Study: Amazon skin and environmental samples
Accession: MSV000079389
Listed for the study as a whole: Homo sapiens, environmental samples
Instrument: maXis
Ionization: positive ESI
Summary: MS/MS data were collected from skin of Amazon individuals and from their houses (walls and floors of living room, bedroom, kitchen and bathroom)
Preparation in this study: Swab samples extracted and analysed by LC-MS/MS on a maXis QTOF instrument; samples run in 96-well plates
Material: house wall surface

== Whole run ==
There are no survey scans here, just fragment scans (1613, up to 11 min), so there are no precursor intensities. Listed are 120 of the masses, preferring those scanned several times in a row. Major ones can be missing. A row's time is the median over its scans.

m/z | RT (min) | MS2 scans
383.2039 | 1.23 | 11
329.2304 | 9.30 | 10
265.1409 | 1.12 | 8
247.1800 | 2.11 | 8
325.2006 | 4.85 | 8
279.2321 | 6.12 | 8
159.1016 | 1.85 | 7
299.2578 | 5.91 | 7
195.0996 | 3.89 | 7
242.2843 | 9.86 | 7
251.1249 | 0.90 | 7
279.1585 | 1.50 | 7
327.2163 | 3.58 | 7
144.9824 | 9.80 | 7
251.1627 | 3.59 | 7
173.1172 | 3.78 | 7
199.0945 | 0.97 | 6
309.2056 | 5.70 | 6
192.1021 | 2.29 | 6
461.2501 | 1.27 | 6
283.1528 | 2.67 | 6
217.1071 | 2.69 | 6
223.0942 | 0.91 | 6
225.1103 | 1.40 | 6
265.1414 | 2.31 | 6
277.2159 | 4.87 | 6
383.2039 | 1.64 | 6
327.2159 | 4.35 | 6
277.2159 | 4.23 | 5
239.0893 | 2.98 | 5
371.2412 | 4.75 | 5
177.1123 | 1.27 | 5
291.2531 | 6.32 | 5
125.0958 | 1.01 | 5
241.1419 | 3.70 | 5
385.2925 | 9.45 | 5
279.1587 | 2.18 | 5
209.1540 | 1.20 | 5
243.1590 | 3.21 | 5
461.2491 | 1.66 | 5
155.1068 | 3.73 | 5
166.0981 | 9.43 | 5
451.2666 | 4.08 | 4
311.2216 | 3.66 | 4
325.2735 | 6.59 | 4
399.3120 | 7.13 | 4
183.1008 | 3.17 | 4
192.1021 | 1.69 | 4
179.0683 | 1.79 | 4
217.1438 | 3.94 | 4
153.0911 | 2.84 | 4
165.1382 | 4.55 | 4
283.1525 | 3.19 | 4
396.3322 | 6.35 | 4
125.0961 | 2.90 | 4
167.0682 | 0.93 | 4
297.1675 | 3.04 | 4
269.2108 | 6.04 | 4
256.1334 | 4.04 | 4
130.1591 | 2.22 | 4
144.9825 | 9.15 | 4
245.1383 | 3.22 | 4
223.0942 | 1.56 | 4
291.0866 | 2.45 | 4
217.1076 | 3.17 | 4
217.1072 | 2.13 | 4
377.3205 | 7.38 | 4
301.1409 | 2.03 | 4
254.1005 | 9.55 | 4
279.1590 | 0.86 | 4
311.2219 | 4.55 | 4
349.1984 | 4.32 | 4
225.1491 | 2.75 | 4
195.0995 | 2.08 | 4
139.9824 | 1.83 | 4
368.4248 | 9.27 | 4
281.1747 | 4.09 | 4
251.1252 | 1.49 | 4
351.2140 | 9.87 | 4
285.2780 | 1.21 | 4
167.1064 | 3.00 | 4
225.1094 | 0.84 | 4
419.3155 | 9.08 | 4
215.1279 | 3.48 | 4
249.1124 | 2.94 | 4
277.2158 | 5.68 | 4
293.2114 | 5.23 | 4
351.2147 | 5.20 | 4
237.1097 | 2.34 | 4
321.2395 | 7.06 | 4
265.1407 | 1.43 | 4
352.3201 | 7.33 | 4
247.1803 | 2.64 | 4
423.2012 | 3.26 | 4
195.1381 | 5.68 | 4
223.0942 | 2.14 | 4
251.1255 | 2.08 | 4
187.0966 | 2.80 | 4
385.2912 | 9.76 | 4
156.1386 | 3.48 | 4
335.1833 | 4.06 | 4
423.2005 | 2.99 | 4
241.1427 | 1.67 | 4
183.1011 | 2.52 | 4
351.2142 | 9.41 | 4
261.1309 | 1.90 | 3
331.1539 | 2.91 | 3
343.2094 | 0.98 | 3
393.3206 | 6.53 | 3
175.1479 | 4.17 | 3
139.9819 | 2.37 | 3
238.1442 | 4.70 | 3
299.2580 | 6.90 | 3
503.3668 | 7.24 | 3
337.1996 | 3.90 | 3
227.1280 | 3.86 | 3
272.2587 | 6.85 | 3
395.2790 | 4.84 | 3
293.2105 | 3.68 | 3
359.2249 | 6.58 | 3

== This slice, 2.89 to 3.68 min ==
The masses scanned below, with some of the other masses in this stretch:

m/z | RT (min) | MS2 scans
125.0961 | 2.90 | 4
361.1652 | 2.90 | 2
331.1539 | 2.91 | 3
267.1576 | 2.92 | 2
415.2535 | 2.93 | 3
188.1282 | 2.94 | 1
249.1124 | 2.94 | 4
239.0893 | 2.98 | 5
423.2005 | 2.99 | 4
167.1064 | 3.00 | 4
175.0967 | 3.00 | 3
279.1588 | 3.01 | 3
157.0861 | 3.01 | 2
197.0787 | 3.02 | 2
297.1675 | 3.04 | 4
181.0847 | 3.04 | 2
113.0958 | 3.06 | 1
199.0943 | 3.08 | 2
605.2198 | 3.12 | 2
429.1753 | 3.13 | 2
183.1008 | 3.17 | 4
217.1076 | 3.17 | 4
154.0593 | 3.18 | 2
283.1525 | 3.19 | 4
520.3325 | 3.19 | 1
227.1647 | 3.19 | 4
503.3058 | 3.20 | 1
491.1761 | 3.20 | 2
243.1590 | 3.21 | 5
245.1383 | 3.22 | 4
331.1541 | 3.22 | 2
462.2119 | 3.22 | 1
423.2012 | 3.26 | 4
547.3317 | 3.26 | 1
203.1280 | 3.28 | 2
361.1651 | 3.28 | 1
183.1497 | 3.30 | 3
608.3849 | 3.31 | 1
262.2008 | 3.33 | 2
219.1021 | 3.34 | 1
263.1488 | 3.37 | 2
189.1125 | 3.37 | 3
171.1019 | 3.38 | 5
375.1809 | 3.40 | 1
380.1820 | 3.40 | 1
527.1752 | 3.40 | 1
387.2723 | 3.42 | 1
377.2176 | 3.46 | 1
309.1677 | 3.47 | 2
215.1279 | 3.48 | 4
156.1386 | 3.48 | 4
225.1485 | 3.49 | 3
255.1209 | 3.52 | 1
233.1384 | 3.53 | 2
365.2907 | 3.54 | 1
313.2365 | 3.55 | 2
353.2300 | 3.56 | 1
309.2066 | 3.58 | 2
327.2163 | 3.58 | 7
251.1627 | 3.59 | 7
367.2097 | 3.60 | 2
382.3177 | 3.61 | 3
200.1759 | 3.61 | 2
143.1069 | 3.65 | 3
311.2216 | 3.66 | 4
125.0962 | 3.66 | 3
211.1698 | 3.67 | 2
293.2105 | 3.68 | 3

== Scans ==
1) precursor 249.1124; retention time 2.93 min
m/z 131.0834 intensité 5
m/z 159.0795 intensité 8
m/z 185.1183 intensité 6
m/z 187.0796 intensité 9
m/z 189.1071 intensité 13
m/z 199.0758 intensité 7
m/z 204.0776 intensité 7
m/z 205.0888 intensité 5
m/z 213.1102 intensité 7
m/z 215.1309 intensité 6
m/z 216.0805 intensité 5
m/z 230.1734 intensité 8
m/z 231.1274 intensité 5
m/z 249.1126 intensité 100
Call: Tentative composition C14H17O4+.

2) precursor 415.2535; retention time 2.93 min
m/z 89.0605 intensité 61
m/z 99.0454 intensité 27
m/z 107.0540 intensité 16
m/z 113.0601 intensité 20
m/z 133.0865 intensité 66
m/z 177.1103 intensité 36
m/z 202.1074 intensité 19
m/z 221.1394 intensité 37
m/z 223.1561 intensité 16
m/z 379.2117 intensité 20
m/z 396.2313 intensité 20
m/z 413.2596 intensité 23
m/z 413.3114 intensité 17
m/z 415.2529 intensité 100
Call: Tentatively Nonaethylene glycol, OCCOCCOCCOCCOCCOCCOCCOCCOCCO (C18H38O10, [M+H]+). Much of the strong signal is not assigned to this ion.

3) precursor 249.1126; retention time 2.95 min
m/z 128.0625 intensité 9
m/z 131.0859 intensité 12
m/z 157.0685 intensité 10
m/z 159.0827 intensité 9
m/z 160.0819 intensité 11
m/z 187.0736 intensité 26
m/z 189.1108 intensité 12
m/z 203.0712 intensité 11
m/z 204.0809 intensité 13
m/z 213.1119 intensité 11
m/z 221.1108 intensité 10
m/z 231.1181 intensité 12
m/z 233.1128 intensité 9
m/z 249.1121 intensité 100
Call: The ion is C14H17O4+.

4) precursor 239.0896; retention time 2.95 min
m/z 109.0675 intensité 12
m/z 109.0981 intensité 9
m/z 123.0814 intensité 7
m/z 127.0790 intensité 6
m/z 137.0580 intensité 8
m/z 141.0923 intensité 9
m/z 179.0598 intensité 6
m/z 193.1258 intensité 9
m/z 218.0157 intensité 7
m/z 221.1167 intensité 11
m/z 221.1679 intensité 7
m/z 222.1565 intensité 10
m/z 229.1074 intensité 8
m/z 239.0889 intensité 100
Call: Tentative composition C10H16NaO5+. This spectrum alone may not be enough to confirm it.

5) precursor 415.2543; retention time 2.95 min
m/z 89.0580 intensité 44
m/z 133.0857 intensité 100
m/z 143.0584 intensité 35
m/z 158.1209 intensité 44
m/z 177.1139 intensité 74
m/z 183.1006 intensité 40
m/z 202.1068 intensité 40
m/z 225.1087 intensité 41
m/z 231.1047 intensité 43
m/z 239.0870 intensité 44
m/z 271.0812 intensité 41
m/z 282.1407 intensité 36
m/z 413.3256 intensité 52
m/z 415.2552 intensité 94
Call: The ion is C18H39O10+. This scan alone may not settle the call. Much of the strong signal is not assigned to this ion.

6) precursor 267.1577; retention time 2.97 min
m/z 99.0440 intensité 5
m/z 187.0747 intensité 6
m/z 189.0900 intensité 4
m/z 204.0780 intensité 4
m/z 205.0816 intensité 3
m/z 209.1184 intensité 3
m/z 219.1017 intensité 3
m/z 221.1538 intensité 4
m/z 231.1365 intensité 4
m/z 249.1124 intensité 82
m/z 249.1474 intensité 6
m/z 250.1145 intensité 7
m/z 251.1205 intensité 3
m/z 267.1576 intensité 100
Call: Tentative composition C15H23O4+. This scan alone may not settle the call.

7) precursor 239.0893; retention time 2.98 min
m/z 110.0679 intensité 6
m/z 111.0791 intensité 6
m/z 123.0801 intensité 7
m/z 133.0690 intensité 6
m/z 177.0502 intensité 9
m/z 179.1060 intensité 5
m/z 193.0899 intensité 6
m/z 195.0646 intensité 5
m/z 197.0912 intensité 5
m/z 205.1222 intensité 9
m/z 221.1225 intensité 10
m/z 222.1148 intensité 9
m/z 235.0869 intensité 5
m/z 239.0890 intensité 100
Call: Tentative composition C10H16NaO5+. This spectrum alone may not be enough to confirm it.

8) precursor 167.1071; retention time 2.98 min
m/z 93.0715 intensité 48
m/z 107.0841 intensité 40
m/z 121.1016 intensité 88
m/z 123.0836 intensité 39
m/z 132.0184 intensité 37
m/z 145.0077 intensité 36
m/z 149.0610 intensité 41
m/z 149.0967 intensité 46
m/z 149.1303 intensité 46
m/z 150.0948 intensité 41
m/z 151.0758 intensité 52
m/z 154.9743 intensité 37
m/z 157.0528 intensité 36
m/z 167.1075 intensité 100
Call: The ion is C10H15O2+.

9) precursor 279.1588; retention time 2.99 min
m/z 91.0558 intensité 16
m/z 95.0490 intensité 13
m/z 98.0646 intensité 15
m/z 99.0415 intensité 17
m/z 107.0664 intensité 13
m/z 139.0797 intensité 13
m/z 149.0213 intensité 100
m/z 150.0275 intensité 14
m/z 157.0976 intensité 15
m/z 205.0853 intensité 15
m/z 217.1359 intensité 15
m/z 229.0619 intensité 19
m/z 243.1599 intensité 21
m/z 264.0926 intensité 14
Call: Tentative composition C16H23O4+. Much of the strong signal is not assigned to this ion.

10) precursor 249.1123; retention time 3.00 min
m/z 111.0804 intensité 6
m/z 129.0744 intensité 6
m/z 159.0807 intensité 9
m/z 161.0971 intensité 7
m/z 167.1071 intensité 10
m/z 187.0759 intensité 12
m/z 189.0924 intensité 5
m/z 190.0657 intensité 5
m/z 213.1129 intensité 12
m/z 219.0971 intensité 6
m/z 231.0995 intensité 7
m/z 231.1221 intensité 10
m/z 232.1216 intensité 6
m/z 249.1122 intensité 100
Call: The ion is C14H17O4+.

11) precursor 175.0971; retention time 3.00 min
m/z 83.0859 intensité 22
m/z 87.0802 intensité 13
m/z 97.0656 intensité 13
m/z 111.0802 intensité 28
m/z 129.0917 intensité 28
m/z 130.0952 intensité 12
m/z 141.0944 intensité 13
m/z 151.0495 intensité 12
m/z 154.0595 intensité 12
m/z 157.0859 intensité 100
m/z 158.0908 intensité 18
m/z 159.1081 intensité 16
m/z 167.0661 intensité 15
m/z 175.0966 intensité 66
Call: Likely formula C8H14O4 ([M+H]+, ion C8H15O4+).
Fragment ions: 83.0859 C6H11+ loss of C2H4O4; 87.0802 C5H11O+ loss of C3H4O3; 97.0656 C6H9O+ loss of C2H6O3; 111.0802 C7H11O+ loss of CH2O2 + H2O; 129.0917 C7H13O2+ loss of CH2O2; 157.0859 C8H13O3+ loss of H2O; 175.0966 C8H15O4+ precursor

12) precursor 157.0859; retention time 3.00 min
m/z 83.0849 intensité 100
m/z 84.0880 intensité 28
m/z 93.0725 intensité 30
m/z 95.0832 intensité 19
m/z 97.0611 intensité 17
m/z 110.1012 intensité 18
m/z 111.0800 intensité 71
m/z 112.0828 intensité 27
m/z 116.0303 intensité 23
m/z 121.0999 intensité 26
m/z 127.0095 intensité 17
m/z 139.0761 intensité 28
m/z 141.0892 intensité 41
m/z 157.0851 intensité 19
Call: The ion is C8H13O3+. Much of the strong signal is not assigned to this ion.

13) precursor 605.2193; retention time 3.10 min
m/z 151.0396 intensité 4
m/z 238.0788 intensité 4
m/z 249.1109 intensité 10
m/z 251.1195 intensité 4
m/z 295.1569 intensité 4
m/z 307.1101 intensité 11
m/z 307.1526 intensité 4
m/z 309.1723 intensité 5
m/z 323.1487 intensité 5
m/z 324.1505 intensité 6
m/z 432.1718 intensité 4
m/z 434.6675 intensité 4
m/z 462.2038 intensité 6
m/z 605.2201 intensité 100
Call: [M+Na]+ of C28H38O13; a weak lead is Lyoniresinol 9'-glucoside, COc1cc(C2c3c(cc(OC)c(O)c3OC)CC(CO)C2COC2OC(CO)C(O)C(O)C2O)cc(OC)c1O or something close to it.
Fragment ions: 151.0396 C8H7O3+; 238.0788 C19H10+•; 605.2201 C28H38NaO13+ precursor

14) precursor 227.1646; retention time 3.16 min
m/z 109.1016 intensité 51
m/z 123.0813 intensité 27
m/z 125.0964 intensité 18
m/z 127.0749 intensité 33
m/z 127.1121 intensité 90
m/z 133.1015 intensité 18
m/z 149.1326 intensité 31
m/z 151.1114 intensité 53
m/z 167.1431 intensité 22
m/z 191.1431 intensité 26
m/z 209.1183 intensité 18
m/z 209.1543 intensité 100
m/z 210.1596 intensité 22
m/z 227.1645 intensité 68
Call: The ion is C13H23O3+.
Fragment ions: 109.1016 C8H13+; 123.0813 C8H11O+; 125.0964 C8H13O+; 127.0749 C7H11O2+; 127.1121 C8H15O+; 133.1015 C10H13+; 149.1326 C11H17+ loss of C2H6O3; 151.1114 C10H15O+ loss of C3H8O2; 167.1431 C11H19O+ loss of C2H4O2; 191.1431 C13H19O+ loss of 2 H2O; 209.1543 C13H21O2+ loss of H2O; 227.1645 C13H23O3+ precursor

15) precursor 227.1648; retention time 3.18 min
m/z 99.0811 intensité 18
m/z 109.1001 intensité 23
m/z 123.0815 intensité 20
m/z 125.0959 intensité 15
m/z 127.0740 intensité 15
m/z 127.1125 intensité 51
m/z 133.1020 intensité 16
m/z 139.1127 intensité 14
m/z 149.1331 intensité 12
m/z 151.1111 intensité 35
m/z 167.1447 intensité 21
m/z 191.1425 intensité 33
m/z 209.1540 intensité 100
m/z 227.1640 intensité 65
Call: The ion is C13H23O3+.
Fragment ions: 99.0811 C6H11O+; 123.0815 C8H11O+; 125.0959 C8H13O+; 127.1125 C8H15O+; 133.1020 C10H13+; 139.1127 C9H15O+ loss of C4H8O2; 149.1331 C11H17+ loss of C2H6O3; 151.1111 C10H15O+ loss of C3H8O2; 191.1425 C13H19O+ loss of 2 H2O; 209.1540 C13H21O2+ loss of H2O; 227.1640 C13H23O3+ precursor

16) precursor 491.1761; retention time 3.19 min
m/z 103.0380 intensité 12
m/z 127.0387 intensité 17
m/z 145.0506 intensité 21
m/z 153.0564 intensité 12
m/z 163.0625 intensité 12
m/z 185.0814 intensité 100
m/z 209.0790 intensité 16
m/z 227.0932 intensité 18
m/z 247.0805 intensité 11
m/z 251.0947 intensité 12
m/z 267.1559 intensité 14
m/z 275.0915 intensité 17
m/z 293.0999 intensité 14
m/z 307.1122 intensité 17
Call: Small ions: 103.0380 C4H7O3+.

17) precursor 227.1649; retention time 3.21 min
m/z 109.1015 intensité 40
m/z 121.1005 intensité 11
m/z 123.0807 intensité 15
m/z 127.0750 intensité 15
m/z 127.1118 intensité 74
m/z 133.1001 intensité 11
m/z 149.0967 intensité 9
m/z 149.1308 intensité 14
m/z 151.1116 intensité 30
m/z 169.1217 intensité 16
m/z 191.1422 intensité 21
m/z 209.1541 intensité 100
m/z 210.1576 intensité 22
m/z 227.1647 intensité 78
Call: The ion is C13H23O3+.
Fragment ions: 109.1015 C8H13+; 121.1005 C9H13+; 123.0807 C8H11O+; 127.0750 C7H11O2+; 127.1118 C8H15O+; 149.0967 C10H13O+; 151.1116 C10H15O+ loss of C3H8O2; 169.1217 C10H17O2+ loss of C3H6O; 191.1422 C13H19O+ loss of 2 H2O; 209.1541 C13H21O2+ loss of H2O; 227.1647 C13H23O3+ precursor

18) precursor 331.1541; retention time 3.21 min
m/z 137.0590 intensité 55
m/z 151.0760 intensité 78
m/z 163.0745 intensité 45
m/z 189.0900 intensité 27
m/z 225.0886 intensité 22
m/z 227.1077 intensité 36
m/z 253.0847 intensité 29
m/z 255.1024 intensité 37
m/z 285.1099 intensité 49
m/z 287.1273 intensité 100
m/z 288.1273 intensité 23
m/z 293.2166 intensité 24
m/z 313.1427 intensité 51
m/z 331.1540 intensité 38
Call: The ion is C19H23O5+.
Fragment ions: 137.0590 C8H9O2+; 151.0760 C9H11O2+; 163.0745 C10H11O2+; 189.0900 C12H13O2+; 227.1077 C15H15O2+; 253.0847 C16H13O3+; 255.1024 C16H15O3+ loss of C3H8O2; 287.1273 C17H19O4+ loss of C2H4O; 313.1427 C19H21O4+ loss of H2O; 331.1540 C19H23O5+ precursor

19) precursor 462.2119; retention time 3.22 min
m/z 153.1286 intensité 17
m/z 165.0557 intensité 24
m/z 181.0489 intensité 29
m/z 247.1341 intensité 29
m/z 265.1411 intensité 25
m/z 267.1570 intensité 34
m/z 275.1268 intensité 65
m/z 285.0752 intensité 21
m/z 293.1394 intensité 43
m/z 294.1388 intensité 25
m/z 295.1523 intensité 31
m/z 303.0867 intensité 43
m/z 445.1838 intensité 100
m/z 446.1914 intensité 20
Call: Tentative composition C24H32NO8+.
Fragment ions: 165.0557 C9H9O3+; 181.0489 C9H9O4+; 247.1341 C15H19O3+; 275.1268 C16H19O4+; 285.0752 C16H13O5+; 293.1394 C16H21O5+; 294.1388 C23H18+•; 295.1523 C16H23O5+; 303.0867 C16H15O6+; 445.1838 C24H29O8+ loss of NH3; 446.1914 C24H30O8+•

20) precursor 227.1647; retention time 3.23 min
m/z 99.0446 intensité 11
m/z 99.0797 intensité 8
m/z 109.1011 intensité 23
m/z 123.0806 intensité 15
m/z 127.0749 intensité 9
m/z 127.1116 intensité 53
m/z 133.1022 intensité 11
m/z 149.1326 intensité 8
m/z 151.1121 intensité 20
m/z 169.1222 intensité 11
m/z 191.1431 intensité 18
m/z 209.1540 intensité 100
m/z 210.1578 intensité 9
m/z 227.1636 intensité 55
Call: The ion is C13H23O3+.
Fragment ions: 99.0446 C5H7O2+; 99.0797 C6H11O+; 109.1011 C8H13+; 123.0806 C8H11O+; 127.0749 C7H11O2+; 127.1116 C8H15O+; 133.1022 C10H13+; 149.1326 C11H17+ loss of C2H6O3; 151.1121 C10H15O+ loss of C3H8O2; 169.1222 C10H17O2+ loss of C3H6O; 191.1431 C13H19O+ loss of 2 H2O; 209.1540 C13H21O2+ loss of H2O; 227.1636 C13H23O3+ precursor

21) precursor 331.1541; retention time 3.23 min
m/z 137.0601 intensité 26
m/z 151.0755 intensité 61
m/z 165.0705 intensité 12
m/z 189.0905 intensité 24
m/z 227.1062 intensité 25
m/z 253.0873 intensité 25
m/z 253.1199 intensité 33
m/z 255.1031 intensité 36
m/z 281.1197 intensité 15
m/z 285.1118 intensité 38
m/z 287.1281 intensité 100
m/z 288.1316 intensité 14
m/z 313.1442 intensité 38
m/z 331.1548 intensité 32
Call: The ion is C19H23O5+. May be an in-source fragment.
Fragment ions: 137.0601 C8H9O2+; 151.0755 C9H11O2+; 165.0705 C13H9+; 189.0905 C12H13O2+; 227.1062 C15H15O2+; 253.0873 C16H13O3+; 255.1031 C16H15O3+ loss of C3H8O2; 285.1118 C17H17O4+ loss of C2H6O; 287.1281 C17H19O4+ loss of C2H4O; 313.1442 C19H21O4+ loss of H2O; 331.1548 C19H23O5+ precursor

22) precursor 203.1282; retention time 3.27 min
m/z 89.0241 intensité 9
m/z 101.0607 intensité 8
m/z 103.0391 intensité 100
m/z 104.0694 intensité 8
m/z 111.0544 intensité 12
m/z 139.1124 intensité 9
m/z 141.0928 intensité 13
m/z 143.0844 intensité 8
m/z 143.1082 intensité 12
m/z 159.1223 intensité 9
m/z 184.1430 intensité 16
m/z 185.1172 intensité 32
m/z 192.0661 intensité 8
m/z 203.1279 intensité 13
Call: The ion is C10H19O4+.
Fragment ions: 89.0241 C3H5O3+; 101.0607 C5H9O2+; 103.0391 C4H7O3+; 139.1124 C9H15O+ loss of CH2O2 + H2O; 185.1172 C10H17O3+ loss of H2O; 203.1279 C10H19O4+ precursor

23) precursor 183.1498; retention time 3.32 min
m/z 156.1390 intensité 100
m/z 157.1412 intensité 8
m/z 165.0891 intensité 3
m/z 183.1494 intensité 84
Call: Likely formula C10H18N2O ([M+H]+, ion C10H19N2O+).
Fragment ions: 156.1390 C9H18NO+ loss of HCN; 183.1494 C10H19N2O+ precursor

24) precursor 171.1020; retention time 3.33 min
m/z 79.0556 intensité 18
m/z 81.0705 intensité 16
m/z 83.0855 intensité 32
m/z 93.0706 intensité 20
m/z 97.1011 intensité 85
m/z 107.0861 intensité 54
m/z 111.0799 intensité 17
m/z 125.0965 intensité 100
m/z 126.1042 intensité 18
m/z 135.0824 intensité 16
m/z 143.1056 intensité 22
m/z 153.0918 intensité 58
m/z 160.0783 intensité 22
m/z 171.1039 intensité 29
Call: The ion is C9H15O3+.
Fragment ions: 81.0705 C6H9+ loss of C3H6O3; 83.0855 C6H11+ loss of C3H4O3; 93.0706 C7H9+ loss of C2H6O3; 97.1011 C7H13+ loss of C2H2O3; 107.0861 C8H11+ loss of CH2O2 + H2O; 111.0799 C7H11O+ loss of C2H4O2; 125.0965 C8H13O+ loss of CH2O2; 153.0918 C9H13O2+ loss of H2O

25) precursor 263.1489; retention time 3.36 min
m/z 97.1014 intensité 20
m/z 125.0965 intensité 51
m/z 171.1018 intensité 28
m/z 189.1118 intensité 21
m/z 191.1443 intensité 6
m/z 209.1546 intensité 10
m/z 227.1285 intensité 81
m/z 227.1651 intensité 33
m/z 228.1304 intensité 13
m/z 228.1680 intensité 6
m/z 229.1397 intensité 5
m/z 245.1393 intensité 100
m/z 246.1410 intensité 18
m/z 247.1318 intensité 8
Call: Likely formula C12H22O6 ([M+H]+, ion C12H23O6+). Class: Hydroxy acids and derivatives.
Fragment ions: 97.1014 C7H13+; 125.0965 C8H13O+; 171.1018 C9H15O3+ loss of C3H8O3; 189.1118 C9H17O4+ loss of C3H6O2; 227.1285 C12H19O4+ loss of 2 H2O; 245.1393 C12H21O5+ loss of H2O

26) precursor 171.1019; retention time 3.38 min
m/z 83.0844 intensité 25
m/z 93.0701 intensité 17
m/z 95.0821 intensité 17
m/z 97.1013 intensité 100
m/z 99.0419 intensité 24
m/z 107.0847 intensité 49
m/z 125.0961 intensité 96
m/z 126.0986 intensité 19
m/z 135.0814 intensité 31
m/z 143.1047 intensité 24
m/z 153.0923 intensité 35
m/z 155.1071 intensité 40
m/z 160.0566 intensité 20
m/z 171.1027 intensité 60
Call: The ion is C9H15O3+.
Fragment ions: 93.0701 C7H9+ loss of C2H6O3; 97.1013 C7H13+ loss of C2H2O3; 107.0847 C8H11+ loss of CH2O2 + H2O; 125.0961 C8H13O+ loss of CH2O2; 135.0814 C9H11O+ loss of 2 H2O; 171.1027 C9H15O3+ precursor
Structure candidates for C9H14O3 [M+H]+, most likely first: 0.05 3-butyl-3-methyloxolane-2,5-dione, CCCCC1(C)CC(=O)OC1=O; 0.05 3,3,4,4-tetramethyloxane-2,6-dione, CC1(C)CC(=O)OC(=O)C1(C)C; 0.03 3-methyl-3-propyloxane-2,6-dione, CCCC1(C)CCC(=O)OC1=O; 0.87 other

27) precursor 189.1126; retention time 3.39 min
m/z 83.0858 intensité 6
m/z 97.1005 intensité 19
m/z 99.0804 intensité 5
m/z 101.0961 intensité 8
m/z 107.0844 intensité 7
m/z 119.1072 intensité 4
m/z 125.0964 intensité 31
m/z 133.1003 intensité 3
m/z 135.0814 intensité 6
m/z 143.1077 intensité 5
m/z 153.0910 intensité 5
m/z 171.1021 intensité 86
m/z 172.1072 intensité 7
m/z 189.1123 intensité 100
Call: [M+H]+ of Azelaic acid (C9H16O4); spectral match. C(CCCCC(=O)O)CCC(=O)O Shorthand FA 9:1;O2.
Fragment ions: 83.0858 C6H11+; 97.1005 C7H13+ loss of C2H4O4; 101.0961 C6H13O+ loss of C3H4O3; 119.1072 C6H15O2+ loss of C3H2O2; 125.0964 C8H13O+ loss of CH2O2 + H2O; 135.0814 C9H11O+ loss of 3 H2O; 143.1077 C8H15O2+ loss of CH2O2; 153.0910 C9H13O2+ loss of 2 H2O; 171.1021 C9H15O3+ loss of H2O; 189.1123 C9H17O4+ precursor

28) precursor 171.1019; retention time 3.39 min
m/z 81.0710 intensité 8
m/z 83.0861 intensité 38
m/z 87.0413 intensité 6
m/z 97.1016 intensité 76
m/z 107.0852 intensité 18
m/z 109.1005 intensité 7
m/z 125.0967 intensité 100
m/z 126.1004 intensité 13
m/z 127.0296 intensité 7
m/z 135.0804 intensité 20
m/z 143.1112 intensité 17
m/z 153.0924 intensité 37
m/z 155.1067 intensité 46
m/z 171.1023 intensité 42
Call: The ion is C9H15O3+.
Fragment ions: 83.0861 C6H11+ loss of C3H4O3; 97.1016 C7H13+ loss of C2H2O3; 107.0852 C8H11+ loss of CH2O2 + H2O; 109.1005 C8H13+ loss of CH2O3; 125.0967 C8H13O+ loss of CH2O2; 135.0804 C9H11O+ loss of 2 H2O; 171.1023 C9H15O3+ precursor

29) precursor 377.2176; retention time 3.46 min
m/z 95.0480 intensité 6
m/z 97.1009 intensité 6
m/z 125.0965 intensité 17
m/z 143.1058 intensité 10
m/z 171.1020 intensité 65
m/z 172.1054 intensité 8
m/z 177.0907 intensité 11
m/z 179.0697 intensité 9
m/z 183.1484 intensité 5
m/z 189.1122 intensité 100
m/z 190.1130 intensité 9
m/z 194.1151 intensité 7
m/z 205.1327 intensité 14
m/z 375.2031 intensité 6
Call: The ion is C18H33O8+.
Fragment ions: 97.1009 C7H13+; 125.0965 C8H13O+; 143.1058 C8H15O2+; 171.1020 C9H15O3+; 177.0907 C11H13O2+; 179.0697 C10H11O3+; 189.1122 C9H17O4+

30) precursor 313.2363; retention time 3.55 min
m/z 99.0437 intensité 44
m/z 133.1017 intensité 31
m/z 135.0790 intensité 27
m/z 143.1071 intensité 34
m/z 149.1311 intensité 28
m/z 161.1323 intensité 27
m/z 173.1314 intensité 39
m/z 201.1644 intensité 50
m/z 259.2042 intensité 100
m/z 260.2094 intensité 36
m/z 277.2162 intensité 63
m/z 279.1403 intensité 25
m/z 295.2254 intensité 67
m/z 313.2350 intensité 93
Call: Tentative composition C18H33O4+. This scan alone may not settle the call.
Fragment ions: 99.0437 C5H7O2+; 133.1017 C10H13+; 143.1071 C8H15O2+; 161.1323 C12H17+; 201.1644 C15H21+; 259.2042 C18H27O+ loss of 3 H2O; 277.2162 C18H29O2+ loss of 2 H2O; 295.2254 C18H31O3+ loss of H2O; 313.2350 C18H33O4+ precursor

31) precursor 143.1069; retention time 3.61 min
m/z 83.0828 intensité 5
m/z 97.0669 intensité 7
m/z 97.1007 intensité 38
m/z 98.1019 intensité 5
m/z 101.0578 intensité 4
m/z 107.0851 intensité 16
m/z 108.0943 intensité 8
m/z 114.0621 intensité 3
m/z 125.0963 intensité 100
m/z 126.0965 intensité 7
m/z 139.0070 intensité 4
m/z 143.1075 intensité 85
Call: Likely formula C8H14O2 ([M+H]+, ion C8H15O2+).
Fragment ions: 97.1007 C7H13+ loss of CH2O2; 107.0851 C8H11+ loss of 2 H2O; 125.0963 C8H13O+ loss of H2O; 143.1075 C8H15O2+ precursor
Structure candidates for C8H14O2 [M+H]+, most likely first: 0.38 CCCC1CCCC(=O)O1; 0.12 gamma-Octanolactone, CCCCC1CCC(=O)O1; 0.50 other

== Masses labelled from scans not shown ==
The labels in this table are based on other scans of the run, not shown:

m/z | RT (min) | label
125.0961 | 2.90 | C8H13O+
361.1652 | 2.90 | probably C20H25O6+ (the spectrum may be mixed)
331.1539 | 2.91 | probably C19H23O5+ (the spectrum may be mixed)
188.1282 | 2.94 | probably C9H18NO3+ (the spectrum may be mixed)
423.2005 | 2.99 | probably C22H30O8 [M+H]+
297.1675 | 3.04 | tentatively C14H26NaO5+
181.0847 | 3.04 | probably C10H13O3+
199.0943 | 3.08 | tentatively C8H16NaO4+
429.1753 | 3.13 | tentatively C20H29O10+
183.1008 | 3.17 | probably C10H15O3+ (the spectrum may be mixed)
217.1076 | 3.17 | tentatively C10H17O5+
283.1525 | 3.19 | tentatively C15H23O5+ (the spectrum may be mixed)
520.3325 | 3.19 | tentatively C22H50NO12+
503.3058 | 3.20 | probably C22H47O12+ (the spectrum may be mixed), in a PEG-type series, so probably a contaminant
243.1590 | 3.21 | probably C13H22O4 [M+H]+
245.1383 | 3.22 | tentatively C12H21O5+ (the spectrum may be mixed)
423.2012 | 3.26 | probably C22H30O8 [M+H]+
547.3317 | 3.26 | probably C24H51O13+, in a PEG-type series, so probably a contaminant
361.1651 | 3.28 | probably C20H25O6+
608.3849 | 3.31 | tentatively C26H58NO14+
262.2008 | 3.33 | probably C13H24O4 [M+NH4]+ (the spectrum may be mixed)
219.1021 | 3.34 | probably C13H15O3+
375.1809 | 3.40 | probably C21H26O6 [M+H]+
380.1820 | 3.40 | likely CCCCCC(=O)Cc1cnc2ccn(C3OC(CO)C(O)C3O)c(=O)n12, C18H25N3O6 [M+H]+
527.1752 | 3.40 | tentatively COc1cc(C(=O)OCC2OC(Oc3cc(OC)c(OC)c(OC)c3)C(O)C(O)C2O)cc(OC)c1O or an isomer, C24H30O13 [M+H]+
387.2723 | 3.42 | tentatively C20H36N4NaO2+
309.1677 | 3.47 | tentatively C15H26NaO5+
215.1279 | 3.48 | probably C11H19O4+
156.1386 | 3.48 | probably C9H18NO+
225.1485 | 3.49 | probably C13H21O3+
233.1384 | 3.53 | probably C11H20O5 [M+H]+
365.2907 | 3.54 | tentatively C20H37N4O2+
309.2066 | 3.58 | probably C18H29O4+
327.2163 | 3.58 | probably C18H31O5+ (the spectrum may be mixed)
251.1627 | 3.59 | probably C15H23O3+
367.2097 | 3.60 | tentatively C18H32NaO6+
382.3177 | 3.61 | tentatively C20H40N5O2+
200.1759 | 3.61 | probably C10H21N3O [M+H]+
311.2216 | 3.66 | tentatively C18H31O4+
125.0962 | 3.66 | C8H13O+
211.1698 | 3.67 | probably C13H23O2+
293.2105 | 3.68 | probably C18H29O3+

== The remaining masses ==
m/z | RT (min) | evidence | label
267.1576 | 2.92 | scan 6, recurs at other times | tentatively C15H23O4+ (perhaps background, or a peak's tail)
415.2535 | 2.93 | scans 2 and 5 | tentatively Nonaethylene glycol, C18H38O10 [M+H]+ (the spectrum may be mixed), usually a lab contaminant
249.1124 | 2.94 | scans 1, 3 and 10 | tentatively C14H17O4+
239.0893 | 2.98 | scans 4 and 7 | tentatively C10H16NaO5+
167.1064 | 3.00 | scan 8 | probably C10H15O2+
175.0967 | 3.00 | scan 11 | probably C8H14O4 [M+H]+
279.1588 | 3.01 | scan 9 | tentatively C16H23O4+ (the spectrum may be mixed)
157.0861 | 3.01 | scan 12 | probably C8H13O3+ (the spectrum may be mixed)
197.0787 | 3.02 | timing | probably [M+Na]+ of the molecule that gives 175.0967 (C8H14O4)
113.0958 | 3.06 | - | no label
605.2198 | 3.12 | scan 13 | tentatively Lyoniresinol 9'-glucoside or an isomer, C28H38O13 [M+Na]+
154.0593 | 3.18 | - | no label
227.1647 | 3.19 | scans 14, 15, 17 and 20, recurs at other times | C13H23O3+ (perhaps background, or a peak's tail)
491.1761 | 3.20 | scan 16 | no label
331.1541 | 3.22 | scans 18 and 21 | C19H23O5+
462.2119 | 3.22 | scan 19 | tentatively C24H32NO8+
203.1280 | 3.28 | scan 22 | C10H19O4+
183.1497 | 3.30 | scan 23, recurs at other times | probably C10H18N2O [M+H]+ (perhaps background, or a peak's tail)
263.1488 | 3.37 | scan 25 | probably C12H22O6 [M+H]+
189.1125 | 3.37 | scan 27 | putatively Azelaic acid, C9H16O4 [M+H]+
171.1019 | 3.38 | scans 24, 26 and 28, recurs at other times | C9H15O3+ (perhaps background, or a peak's tail)
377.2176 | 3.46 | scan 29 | C18H33O8+
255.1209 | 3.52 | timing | probably [M+Na]+ of the molecule that gives 233.1384 (C11H20O5)
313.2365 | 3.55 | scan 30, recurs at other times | tentatively C18H33O4+ (perhaps background, or a peak's tail)
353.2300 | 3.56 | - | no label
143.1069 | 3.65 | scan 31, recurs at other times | probably C8H14O2 [M+H]+ (perhaps background, or a peak's tail)

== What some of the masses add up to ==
- At 3.00 min, 2 masses probably come from one molecule, C8H14O4: 175.0967 [M+H]+ and 197.0787 [M+Na]+.
- At 3.53 min, 2 masses probably come from one molecule, C11H20O5: 233.1384 [M+H]+ and 255.1209 [M+Na]+.